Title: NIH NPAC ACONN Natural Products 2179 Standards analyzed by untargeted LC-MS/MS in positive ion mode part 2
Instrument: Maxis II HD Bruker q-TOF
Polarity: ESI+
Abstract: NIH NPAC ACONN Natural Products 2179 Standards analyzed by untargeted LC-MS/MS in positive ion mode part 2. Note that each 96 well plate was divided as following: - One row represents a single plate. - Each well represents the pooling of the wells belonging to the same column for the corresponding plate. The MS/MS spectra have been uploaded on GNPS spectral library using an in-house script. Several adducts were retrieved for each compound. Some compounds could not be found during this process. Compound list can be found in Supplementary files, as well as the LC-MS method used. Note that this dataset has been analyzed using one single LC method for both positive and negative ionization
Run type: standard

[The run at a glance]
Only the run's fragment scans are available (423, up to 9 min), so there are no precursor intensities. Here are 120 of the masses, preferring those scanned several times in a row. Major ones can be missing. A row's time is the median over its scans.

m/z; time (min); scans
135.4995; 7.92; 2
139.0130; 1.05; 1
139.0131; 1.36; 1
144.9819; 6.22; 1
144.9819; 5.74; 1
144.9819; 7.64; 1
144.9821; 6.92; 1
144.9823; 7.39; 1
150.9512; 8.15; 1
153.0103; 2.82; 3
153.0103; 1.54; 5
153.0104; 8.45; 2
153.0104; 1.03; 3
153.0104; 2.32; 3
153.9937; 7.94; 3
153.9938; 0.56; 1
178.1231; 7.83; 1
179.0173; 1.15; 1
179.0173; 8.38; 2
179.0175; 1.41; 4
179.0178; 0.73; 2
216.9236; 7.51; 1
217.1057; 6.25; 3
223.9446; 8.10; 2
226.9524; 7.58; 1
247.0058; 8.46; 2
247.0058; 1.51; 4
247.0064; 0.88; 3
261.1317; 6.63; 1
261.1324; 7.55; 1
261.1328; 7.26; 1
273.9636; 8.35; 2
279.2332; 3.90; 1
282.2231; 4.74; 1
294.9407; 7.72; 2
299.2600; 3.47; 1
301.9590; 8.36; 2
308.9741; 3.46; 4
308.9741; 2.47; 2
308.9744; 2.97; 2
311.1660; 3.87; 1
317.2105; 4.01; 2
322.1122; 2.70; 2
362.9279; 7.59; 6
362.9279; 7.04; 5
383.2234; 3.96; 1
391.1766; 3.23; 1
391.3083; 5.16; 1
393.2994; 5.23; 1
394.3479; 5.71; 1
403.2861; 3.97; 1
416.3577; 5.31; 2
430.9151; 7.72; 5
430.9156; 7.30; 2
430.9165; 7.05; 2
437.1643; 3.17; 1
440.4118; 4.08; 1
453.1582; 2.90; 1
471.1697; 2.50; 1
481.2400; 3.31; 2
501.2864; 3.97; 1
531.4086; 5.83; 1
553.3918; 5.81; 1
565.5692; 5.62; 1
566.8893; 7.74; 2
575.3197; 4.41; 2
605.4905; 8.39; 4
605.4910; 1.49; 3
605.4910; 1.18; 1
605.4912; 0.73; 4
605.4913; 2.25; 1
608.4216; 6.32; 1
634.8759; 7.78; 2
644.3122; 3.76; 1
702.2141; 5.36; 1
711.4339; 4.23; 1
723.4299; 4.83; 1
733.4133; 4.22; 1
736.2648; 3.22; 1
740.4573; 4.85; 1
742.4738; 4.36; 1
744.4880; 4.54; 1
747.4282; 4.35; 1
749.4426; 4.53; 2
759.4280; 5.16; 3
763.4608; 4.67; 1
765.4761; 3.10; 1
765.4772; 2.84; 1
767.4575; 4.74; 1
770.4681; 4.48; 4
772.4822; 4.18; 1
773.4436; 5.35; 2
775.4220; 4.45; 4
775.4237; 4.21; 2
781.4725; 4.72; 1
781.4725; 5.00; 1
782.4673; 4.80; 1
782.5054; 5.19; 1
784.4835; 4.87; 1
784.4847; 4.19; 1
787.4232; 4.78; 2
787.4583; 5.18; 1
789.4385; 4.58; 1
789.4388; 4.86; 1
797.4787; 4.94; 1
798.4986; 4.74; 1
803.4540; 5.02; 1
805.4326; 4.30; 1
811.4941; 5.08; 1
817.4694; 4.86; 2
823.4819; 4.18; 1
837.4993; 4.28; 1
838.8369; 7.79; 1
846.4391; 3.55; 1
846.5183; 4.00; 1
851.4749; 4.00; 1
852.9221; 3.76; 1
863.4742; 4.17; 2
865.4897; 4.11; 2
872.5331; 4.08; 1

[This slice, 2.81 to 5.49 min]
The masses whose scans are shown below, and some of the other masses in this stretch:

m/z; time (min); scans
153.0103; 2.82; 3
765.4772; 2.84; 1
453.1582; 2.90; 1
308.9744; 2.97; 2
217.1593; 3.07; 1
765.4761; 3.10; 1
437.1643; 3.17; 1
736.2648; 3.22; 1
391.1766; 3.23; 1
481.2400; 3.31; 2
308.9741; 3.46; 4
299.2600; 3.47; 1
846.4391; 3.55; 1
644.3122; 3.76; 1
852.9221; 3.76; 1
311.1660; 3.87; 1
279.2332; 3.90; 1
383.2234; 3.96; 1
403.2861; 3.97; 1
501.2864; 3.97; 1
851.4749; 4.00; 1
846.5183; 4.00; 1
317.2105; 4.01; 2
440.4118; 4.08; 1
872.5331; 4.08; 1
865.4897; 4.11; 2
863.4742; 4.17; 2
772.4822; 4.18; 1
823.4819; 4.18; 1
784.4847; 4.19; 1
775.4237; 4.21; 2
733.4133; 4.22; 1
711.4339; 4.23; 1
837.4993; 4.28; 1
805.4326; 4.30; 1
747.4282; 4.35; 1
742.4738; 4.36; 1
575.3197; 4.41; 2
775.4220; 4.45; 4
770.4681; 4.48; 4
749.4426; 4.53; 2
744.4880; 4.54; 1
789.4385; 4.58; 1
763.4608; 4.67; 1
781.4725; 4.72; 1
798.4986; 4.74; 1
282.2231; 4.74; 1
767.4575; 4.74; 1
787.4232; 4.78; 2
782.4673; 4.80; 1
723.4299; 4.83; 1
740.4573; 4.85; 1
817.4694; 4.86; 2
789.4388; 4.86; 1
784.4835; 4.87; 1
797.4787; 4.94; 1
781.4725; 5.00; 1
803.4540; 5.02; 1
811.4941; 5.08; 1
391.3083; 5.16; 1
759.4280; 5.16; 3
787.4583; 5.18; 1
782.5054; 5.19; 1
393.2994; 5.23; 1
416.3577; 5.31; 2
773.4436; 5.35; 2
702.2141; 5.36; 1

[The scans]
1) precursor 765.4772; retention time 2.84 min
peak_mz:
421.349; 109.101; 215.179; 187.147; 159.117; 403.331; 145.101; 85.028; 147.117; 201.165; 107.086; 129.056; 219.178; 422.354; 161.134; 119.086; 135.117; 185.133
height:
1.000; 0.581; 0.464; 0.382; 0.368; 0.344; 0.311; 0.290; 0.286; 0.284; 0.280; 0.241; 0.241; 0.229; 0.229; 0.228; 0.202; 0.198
Composition C42H69O12+; not identified further. Confidence 0.90.

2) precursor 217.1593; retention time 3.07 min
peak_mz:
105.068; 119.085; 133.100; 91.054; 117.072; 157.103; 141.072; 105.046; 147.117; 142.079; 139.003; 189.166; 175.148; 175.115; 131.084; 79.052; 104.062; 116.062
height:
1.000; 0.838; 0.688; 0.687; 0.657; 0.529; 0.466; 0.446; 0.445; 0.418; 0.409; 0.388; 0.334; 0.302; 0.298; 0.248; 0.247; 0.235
Composition C15H21O+; not identified further. Confidence 0.99. Class: Prenol lipids.
Candidates for C15H22O2 [M+H-H2O]+, with the chance of each:
14% Procurcumenol, CC1=CC(=O)C(=C(C)C)CC2C1CCC2(C)O
3% C=C1CCC=C(CO)C(=O)CC2C1CC2(C)C
83% other

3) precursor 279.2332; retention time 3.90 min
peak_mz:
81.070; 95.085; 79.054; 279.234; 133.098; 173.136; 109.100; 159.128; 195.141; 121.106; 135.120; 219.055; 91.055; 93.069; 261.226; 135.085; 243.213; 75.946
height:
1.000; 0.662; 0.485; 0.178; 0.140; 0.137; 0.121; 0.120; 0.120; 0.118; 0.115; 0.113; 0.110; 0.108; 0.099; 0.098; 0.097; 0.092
Composition C18H31O2+; not identified further. Confidence 0.98.

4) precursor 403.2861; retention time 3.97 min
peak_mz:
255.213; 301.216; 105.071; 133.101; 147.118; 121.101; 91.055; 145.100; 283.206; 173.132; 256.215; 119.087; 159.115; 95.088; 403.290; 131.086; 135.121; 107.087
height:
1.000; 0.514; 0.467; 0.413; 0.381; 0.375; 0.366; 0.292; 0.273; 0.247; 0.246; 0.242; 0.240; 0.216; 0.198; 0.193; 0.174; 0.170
Composition C25H39O4+; not identified further. Confidence 1.00.

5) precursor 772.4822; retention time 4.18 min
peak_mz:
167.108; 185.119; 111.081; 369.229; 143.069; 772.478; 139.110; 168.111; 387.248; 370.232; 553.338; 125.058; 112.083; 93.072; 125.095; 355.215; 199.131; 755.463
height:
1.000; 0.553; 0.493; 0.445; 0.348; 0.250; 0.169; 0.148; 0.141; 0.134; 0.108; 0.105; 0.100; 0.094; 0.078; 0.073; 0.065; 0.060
C40H70NO13+; most likely C40H66O13 as [M+NH4]+. No structure assigned. Confidence 0.93.
Candidates for C40H66O13 [M+NH4]+, with the chance of each:
19% CC(O)CC1CCC(C(C)C(=O)OC(C)CC2CCC(C(C)C(=O)OC(C)CC3CCC(C(C)C(=O)OC(C)CC4CCC(C(C)C(=O)O)O4)O3)O2)O1 (in silico)
81% other

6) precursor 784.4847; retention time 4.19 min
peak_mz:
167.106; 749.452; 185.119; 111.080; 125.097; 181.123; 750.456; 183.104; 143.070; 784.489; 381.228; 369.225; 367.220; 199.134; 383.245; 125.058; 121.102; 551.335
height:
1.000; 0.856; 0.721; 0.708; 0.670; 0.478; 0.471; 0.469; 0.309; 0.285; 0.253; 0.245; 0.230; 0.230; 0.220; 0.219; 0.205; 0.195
Composition C41H70NO13+; not identified further. Confidence 1.00.

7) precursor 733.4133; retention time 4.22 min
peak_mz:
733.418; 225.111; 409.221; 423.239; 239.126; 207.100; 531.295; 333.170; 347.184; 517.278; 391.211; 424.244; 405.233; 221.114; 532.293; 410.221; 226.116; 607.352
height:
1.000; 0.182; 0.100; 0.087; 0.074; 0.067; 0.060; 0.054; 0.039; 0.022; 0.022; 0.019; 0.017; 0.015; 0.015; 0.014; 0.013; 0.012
C38H62NaO12+; most likely C38H62O12 as [M+Na]+. No structure assigned. Confidence 0.92. Class: Carboxylic acids and derivatives.

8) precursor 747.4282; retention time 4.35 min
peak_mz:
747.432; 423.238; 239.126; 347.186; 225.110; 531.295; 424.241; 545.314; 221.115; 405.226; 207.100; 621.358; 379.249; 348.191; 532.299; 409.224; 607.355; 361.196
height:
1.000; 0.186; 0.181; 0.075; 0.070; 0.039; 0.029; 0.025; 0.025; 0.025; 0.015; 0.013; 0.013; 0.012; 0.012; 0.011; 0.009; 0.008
C39H64NaO12+; most likely C39H64O12 as [M+Na]+. No structure assigned. Confidence 0.93. Class: Carboxylic acids and derivatives.

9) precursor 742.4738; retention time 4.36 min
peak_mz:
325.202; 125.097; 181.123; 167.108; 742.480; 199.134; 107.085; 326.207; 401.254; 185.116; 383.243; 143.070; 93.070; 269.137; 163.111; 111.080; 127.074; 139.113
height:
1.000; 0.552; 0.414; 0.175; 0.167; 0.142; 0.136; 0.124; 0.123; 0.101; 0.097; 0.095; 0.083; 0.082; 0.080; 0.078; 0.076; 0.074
Appears at about the same time as scan 8, and the two masses fit one molecule, C39H64O12, as [M+Na]+ there and [M+NH4]+ here. So this ion is probably C39H68NO12+.

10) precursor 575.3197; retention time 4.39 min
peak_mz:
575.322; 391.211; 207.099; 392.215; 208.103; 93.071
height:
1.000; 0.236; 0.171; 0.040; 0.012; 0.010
C30H48NaO9+; most likely C30H48O9 as [M+Na]+. No structure assigned. Confidence 0.91.
Candidates for C30H48O9 [M+Na]+, with the chance of each:
46% CC1CC2CCC(O2)C(C)C(=O)OC(C)CC2CCC(O2)C(C)C(=O)OC(C)CC2CCC(O2)C(C)C(=O)O1
3% CCC1CC2CC(O2)C(C)C(=O)OC(C)CC2CCC(O2)C(C)C(=O)OC(C)CC2CCC(O2)C(C)C(=O)O1 (in silico)
51% other

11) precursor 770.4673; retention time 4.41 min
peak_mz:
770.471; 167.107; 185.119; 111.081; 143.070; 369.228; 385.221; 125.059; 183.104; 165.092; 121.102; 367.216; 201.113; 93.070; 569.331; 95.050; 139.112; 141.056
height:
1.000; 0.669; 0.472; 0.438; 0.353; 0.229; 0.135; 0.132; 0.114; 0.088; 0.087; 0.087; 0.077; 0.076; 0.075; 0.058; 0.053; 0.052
C40H68NO13+; most likely C40H64O13 as [M+NH4]+. No structure assigned. Confidence 0.99.

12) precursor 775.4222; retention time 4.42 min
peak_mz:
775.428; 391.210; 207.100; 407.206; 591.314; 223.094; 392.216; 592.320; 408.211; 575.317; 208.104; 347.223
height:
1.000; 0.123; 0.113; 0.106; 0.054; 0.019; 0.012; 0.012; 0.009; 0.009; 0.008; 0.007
Comes out with scan 11, and the two masses fit one molecule, C40H64O13, as [M+NH4]+ there and [M+Na]+ here. So this ion is probably C40H64NaO13+.
Candidates for C40H64O13 [M+Na]+, with the chance of each:
6% CC1CC2CCC(O2)C(C)C(=O)OC(C)CC2CC(O)C(O2)C(C)C(=O)OC(C)CC2CCC(O2)C(C)C(=O)OC(C)CC2CCC(O2)C(C)C(=O)O1 (in silico)
3% CC1CC2CCC(O2)C(C)C(=O)OC(C)CC2CCC(O2)C(CO)C(=O)OC(C)CC2CCC(O2)C(C)C(=O)OC(C)CC2CCC(O2)C(C)C(=O)O1 (in silico)
3% CC1CC2CCC(O2)C(C)C(=O)OC(C)CC2CCC(O2)C(C)C(=O)OC(CO)CC2CCC(O2)C(C)C(=O)OC(C)CC2CCC(O2)C(C)C(=O)O1 (in silico)
88% other

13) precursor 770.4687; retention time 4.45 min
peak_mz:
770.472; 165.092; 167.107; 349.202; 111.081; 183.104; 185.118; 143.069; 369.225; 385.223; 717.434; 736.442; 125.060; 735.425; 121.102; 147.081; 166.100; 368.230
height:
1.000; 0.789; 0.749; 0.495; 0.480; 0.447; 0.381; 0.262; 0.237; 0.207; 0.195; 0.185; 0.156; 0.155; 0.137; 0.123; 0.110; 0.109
Composition C40H68NO13+; not identified further. Confidence 0.98.

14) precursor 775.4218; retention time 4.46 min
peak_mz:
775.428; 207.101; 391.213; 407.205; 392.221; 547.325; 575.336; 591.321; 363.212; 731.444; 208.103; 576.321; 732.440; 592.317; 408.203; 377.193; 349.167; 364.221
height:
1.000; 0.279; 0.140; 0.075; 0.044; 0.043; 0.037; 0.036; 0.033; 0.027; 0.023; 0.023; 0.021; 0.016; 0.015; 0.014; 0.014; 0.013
Appears at about the same time as scan 11, and together they fit one molecule, C40H64O13, as [M+NH4]+ there and [M+Na]+ here. The ion is then C40H64NaO13+.
Candidates for C40H64O13 [M+Na]+, with the chance of each:
4% CC1CC2CCC(O2)C(C)C(=O)OC(C)CC2CCC(O2)C(C)C(=O)OC(CO)CC2CCC(O2)C(C)C(=O)OC(C)CC2CCC(O2)C(C)C(=O)O1 (in silico)
4% CC1CC2CCC(O2)C(C)C(=O)OC(C)CC2CCC(O2)C(CO)C(=O)OC(C)CC2CCC(O2)C(C)C(=O)OC(C)CC2CCC(O2)C(C)C(=O)O1 (in silico)
4% CC1CC2CCC(O2)C(C)C(=O)OC(C)CC2CC(O)C(O2)C(C)C(=O)OC(C)CC2CCC(O2)C(C)C(=O)OC(C)CC2CCC(O2)C(C)C(=O)O1 (in silico)
88% other

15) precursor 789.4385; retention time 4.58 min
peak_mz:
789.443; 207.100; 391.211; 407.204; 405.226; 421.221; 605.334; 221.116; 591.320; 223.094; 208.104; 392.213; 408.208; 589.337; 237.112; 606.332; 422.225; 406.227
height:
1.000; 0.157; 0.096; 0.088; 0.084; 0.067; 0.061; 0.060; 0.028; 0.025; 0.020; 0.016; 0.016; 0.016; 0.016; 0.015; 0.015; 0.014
C41H66NaO13+; most likely C41H66O13 as [M+Na]+. No structure assigned. Confidence 0.97.

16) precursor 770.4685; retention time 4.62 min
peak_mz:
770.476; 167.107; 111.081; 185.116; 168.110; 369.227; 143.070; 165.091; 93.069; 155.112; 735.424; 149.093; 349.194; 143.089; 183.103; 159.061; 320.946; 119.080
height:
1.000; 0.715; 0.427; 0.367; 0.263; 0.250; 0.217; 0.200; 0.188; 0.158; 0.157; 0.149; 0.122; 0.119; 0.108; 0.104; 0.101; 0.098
Composition C40H68NO13+; not identified further. Confidence 0.94.

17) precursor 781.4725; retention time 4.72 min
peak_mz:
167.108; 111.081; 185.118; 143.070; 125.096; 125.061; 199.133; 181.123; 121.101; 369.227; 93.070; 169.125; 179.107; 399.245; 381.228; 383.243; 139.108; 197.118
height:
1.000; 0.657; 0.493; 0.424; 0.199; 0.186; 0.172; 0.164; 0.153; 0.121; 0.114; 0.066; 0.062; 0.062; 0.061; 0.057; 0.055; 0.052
C42H69O13+; most likely C42H68O13 as [M+H]+. No structure assigned. Confidence 0.93.

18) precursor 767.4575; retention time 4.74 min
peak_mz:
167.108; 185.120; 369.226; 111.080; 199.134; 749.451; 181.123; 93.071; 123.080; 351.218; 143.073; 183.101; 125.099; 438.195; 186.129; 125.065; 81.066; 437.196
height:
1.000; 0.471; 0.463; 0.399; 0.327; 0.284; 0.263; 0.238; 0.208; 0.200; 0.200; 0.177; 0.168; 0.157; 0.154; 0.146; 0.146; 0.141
Composition C41H67O13+; not identified further. Confidence 0.98.

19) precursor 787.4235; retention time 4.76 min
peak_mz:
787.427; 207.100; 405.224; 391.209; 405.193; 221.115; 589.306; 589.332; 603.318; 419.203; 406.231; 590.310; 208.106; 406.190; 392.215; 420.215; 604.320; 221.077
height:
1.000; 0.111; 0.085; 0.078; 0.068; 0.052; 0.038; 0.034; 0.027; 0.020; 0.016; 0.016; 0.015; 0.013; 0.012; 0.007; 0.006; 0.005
C41H64NaO13+; most likely C41H64O13 as [M+Na]+. No structure assigned. Confidence 0.92.
Candidates for C41H64O13 [M+Na]+, with the chance of each:
13% CCC1CC2CCC(O2)C(C)C(=O)OC(CO)CC2C=CC(O2)C(C)C(=O)OC(C)CC2CCC(O2)C(C)C(=O)OC(C)CC2CCC(O2)C(C)C(=O)O1 (in silico)
87% other

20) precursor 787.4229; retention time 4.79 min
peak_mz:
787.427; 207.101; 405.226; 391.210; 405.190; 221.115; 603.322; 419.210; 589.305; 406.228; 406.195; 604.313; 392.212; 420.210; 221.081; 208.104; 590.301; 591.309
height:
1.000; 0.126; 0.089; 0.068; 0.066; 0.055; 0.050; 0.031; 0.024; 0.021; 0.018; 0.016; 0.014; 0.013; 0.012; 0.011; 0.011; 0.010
C41H64NaO13+; most likely C41H64O13 as [M+Na]+. No structure assigned. Confidence 0.90. Class: Macrolides and analogues.
Candidates for C41H64O13 [M+Na]+, with the chance of each:
13% CCC1CC2CCC(O2)C(C)C(=O)OC(CO)CC2C=CC(O2)C(C)C(=O)OC(C)CC2CCC(O2)C(C)C(=O)OC(C)CC2CCC(O2)C(C)C(=O)O1 (in silico)
87% other

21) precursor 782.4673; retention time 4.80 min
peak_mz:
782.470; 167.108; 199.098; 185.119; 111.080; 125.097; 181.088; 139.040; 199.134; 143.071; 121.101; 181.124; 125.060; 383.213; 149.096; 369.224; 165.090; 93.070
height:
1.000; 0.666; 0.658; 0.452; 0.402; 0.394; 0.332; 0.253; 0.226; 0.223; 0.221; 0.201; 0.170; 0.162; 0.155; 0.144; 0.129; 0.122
Elutes with scan 19, and together they fit one molecule, C41H64O13, as [M+Na]+ there and [M+NH4]+ here. The ion is then C41H68NO13+.

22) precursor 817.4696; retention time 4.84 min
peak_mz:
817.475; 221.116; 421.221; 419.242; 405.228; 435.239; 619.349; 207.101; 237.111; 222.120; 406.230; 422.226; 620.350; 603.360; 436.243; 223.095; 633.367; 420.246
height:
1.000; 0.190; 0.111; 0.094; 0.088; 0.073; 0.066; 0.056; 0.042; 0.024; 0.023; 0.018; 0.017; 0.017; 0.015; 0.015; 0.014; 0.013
C43H70NaO13+; most likely C43H70O13 as [M+Na]+. No structure assigned. Confidence 0.99.

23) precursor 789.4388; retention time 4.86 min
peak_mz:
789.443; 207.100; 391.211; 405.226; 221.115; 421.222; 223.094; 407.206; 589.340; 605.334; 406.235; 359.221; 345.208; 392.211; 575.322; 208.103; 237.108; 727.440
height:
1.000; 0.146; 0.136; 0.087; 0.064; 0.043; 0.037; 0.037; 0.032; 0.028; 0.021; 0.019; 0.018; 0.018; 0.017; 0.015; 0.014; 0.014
C41H66NaO13+; most likely C41H66O13 as [M+Na]+. No structure assigned. Confidence 0.96.

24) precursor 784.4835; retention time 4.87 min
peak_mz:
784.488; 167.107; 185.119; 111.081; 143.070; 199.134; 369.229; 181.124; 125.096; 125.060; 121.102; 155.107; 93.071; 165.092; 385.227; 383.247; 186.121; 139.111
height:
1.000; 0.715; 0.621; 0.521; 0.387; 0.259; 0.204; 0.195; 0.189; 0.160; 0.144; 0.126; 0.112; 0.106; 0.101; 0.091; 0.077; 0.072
Comes out with scan 23, and together they fit one molecule, C41H66O13, as [M+Na]+ there and [M+NH4]+ here. That would make the ion C41H70NO13+.

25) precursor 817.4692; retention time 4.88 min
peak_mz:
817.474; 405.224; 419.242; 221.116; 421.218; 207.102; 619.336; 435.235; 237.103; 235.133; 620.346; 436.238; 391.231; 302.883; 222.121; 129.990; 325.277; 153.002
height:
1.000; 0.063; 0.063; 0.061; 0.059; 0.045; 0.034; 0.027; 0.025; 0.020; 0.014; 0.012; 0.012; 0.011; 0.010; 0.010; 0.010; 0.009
C43H70NaO13+; most likely C43H70O13 as [M+Na]+. No structure assigned. Confidence 0.94.

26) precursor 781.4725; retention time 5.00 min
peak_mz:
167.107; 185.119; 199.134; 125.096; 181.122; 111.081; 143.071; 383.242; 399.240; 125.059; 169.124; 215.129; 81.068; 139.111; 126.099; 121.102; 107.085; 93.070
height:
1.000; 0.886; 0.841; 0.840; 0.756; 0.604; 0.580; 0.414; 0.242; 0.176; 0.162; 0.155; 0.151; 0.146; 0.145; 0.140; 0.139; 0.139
C42H69O13+; most likely C42H68O13 as [M+H]+. No structure assigned. Confidence 0.93.

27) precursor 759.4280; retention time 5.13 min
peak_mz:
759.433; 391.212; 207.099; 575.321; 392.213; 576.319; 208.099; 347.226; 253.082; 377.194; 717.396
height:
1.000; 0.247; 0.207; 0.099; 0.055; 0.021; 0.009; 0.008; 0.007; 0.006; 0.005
Composition C40H64NaO12+; not identified further. Confidence 0.99. Class: Macrolides and analogues.

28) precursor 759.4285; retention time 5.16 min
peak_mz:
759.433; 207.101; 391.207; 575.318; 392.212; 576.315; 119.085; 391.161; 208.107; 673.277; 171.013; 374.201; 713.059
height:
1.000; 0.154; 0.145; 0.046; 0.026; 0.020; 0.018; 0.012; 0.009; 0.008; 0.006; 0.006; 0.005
Composition C40H64NaO12+; not identified further. Confidence 0.99.

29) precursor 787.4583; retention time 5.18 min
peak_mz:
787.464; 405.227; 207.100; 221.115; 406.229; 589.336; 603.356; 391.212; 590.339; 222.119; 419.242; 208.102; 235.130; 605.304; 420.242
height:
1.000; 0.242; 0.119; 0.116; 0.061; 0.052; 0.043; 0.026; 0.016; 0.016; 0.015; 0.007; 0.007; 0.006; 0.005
Composition C42H68NaO12+; not identified further. Confidence 0.96.

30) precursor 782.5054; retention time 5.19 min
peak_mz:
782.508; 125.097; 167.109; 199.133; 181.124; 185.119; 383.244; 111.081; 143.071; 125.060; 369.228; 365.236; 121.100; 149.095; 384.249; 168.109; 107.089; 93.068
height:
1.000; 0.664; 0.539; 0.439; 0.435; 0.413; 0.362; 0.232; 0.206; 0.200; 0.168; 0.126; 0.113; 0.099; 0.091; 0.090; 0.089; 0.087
Composition C42H72NO12+; not identified further. Confidence 1.00.

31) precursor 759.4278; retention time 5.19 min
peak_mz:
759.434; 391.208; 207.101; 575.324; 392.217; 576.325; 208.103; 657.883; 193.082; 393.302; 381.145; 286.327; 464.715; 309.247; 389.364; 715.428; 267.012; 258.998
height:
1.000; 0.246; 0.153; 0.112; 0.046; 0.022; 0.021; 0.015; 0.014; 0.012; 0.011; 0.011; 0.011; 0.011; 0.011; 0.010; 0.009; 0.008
Composition C40H64NaO12+; not identified further. Confidence 0.99. Class: Macrolides and analogues.

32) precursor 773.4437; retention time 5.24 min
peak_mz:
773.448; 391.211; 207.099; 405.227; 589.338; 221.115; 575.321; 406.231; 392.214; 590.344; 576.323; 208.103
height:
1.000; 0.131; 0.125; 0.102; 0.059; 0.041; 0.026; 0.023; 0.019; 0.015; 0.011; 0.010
Monactin, CCC1CC2CCC(O2)C(C)C(=O)OC(C)CC2CCC(O2)C(C)C(=O)OC(C)CC2CCC(O2)C(C)C(=O)OC(C)CC2CCC(O2)C(C)C(=O)O1; C41H66O12, [M+Na]+. No standard was run. Confidence 0.99. Class: Macrolides and analogues.
Candidates for C41H66O12 [M+Na]+, with the chance of each:
99% Monactin, CCC1CC2CCC(O2)C(C)C(=O)OC(C)CC2CCC(O2)C(C)C(=O)OC(C)CC2CCC(O2)C(C)C(=O)OC(C)CC2CCC(O2)C(C)C(=O)O1
1% other

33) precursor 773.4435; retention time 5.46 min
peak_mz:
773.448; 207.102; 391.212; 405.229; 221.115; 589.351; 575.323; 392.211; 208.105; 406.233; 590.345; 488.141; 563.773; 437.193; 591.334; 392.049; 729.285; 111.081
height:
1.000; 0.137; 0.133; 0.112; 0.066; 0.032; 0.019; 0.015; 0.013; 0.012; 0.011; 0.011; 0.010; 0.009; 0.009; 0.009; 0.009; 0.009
Monactin, CCC1CC2CCC(O2)C(C)C(=O)OC(C)CC2CCC(O2)C(C)C(=O)OC(C)CC2CCC(O2)C(C)C(=O)OC(C)CC2CCC(O2)C(C)C(=O)O1; C41H66O12, [M+Na]+. No standard was run. Confidence 0.94. Class: Macrolides and analogues.
Candidates for C41H66O12 [M+Na]+, with the chance of each:
94% Monactin, CCC1CC2CCC(O2)C(C)C(=O)OC(C)CC2CCC(O2)C(C)C(=O)OC(C)CC2CCC(O2)C(C)C(=O)OC(C)CC2CCC(O2)C(C)C(=O)O1
6% other

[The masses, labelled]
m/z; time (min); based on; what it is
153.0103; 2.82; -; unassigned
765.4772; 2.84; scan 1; C42H69O12+
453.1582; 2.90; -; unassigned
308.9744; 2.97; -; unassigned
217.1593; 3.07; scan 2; C15H21O+
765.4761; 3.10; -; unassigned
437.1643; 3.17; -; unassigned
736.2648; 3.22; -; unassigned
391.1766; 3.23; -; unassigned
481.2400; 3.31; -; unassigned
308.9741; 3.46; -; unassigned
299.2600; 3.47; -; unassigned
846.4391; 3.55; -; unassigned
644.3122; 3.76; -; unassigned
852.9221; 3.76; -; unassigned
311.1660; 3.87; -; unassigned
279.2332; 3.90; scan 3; C18H31O2+
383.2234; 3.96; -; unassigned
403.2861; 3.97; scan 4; C25H39O4+
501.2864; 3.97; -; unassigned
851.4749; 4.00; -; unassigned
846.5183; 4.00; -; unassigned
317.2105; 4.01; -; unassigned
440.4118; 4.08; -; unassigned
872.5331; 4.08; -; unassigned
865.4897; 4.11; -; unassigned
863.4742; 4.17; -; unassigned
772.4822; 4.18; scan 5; probably C40H66O13 [M+NH4]+
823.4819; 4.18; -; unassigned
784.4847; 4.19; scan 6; C41H70NO13+
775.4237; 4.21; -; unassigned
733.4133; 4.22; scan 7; probably C38H62O12 [M+Na]+
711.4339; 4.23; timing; probably [M+H]+ of the molecule that gives 733.4133 (C38H62O12)
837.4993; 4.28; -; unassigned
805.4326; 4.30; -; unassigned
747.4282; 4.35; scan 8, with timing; probably [M+Na]+ of the molecule that gives 742.4738 (C39H64O12)
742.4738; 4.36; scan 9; probably C39H64O12 [M+NH4]+
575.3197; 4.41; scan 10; probably C30H48O9 [M+Na]+
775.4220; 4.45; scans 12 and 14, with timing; probably [M+Na]+ of the molecule that gives 770.4681 (C40H64O13)
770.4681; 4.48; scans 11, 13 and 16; probably C40H64O13 [M+NH4]+
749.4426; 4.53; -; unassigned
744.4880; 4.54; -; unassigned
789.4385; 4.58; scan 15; probably C41H66O13 [M+Na]+
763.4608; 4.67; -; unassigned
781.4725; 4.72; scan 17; probably C42H68O13 [M+H]+
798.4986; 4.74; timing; probably [M+NH4]+ of the molecule that gives 781.4725 (C42H68O13)
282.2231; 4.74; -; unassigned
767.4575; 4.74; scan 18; C41H67O13+
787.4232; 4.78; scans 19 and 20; probably C41H64O13 [M+Na]+
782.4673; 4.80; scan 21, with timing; probably [M+NH4]+ of the molecule that gives 787.4232 (C41H64O13)
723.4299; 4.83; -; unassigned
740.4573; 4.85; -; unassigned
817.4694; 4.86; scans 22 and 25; probably C43H70O13 [M+Na]+
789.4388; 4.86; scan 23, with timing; probably [M+Na]+ of the molecule that gives 784.4835 (C41H66O13)
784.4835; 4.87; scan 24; probably C41H66O13 [M+NH4]+
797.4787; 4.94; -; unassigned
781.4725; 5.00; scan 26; probably C42H68O13 [M+H]+
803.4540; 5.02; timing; probably [M+Na]+ of the molecule that gives 781.4725 (C42H68O13)
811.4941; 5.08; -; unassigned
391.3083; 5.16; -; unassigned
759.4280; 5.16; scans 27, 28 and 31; C40H64NaO12+
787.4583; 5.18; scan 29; C42H68NaO12+
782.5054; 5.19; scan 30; C42H72NO12+
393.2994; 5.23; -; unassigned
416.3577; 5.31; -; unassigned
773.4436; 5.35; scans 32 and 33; Monactin, C41H66O12 [M+Na]+
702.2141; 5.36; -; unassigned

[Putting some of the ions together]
- At 4.22 min, 2 masses probably come from one molecule, C38H62O12: 733.4133 [M+Na]+ and 711.4339 [M+H]+.
- At 4.36 min, 2 masses probably come from one molecule, C39H64O12: 742.4738 [M+NH4]+ and 747.4282 [M+Na]+.
- At 4.48 min, 2 masses probably come from one molecule, C40H64O13: 770.4681 [M+NH4]+ and 775.4220 [M+Na]+.
- At 4.72 min, 2 masses probably come from one molecule, C42H68O13: 781.4725 [M+H]+ and 798.4986 [M+NH4]+.
- At 4.78 min, 2 masses probably come from one molecule, C41H64O13: 787.4232 [M+Na]+ and 782.4673 [M+NH4]+.
- At 4.87 min, 2 masses probably come from one molecule, C41H66O13: 784.4835 [M+NH4]+ and 789.4388 [M+Na]+.
- At 5.00 min, 2 masses probably come from one molecule, C42H68O13: 781.4725 [M+H]+ and 803.4540 [M+Na]+.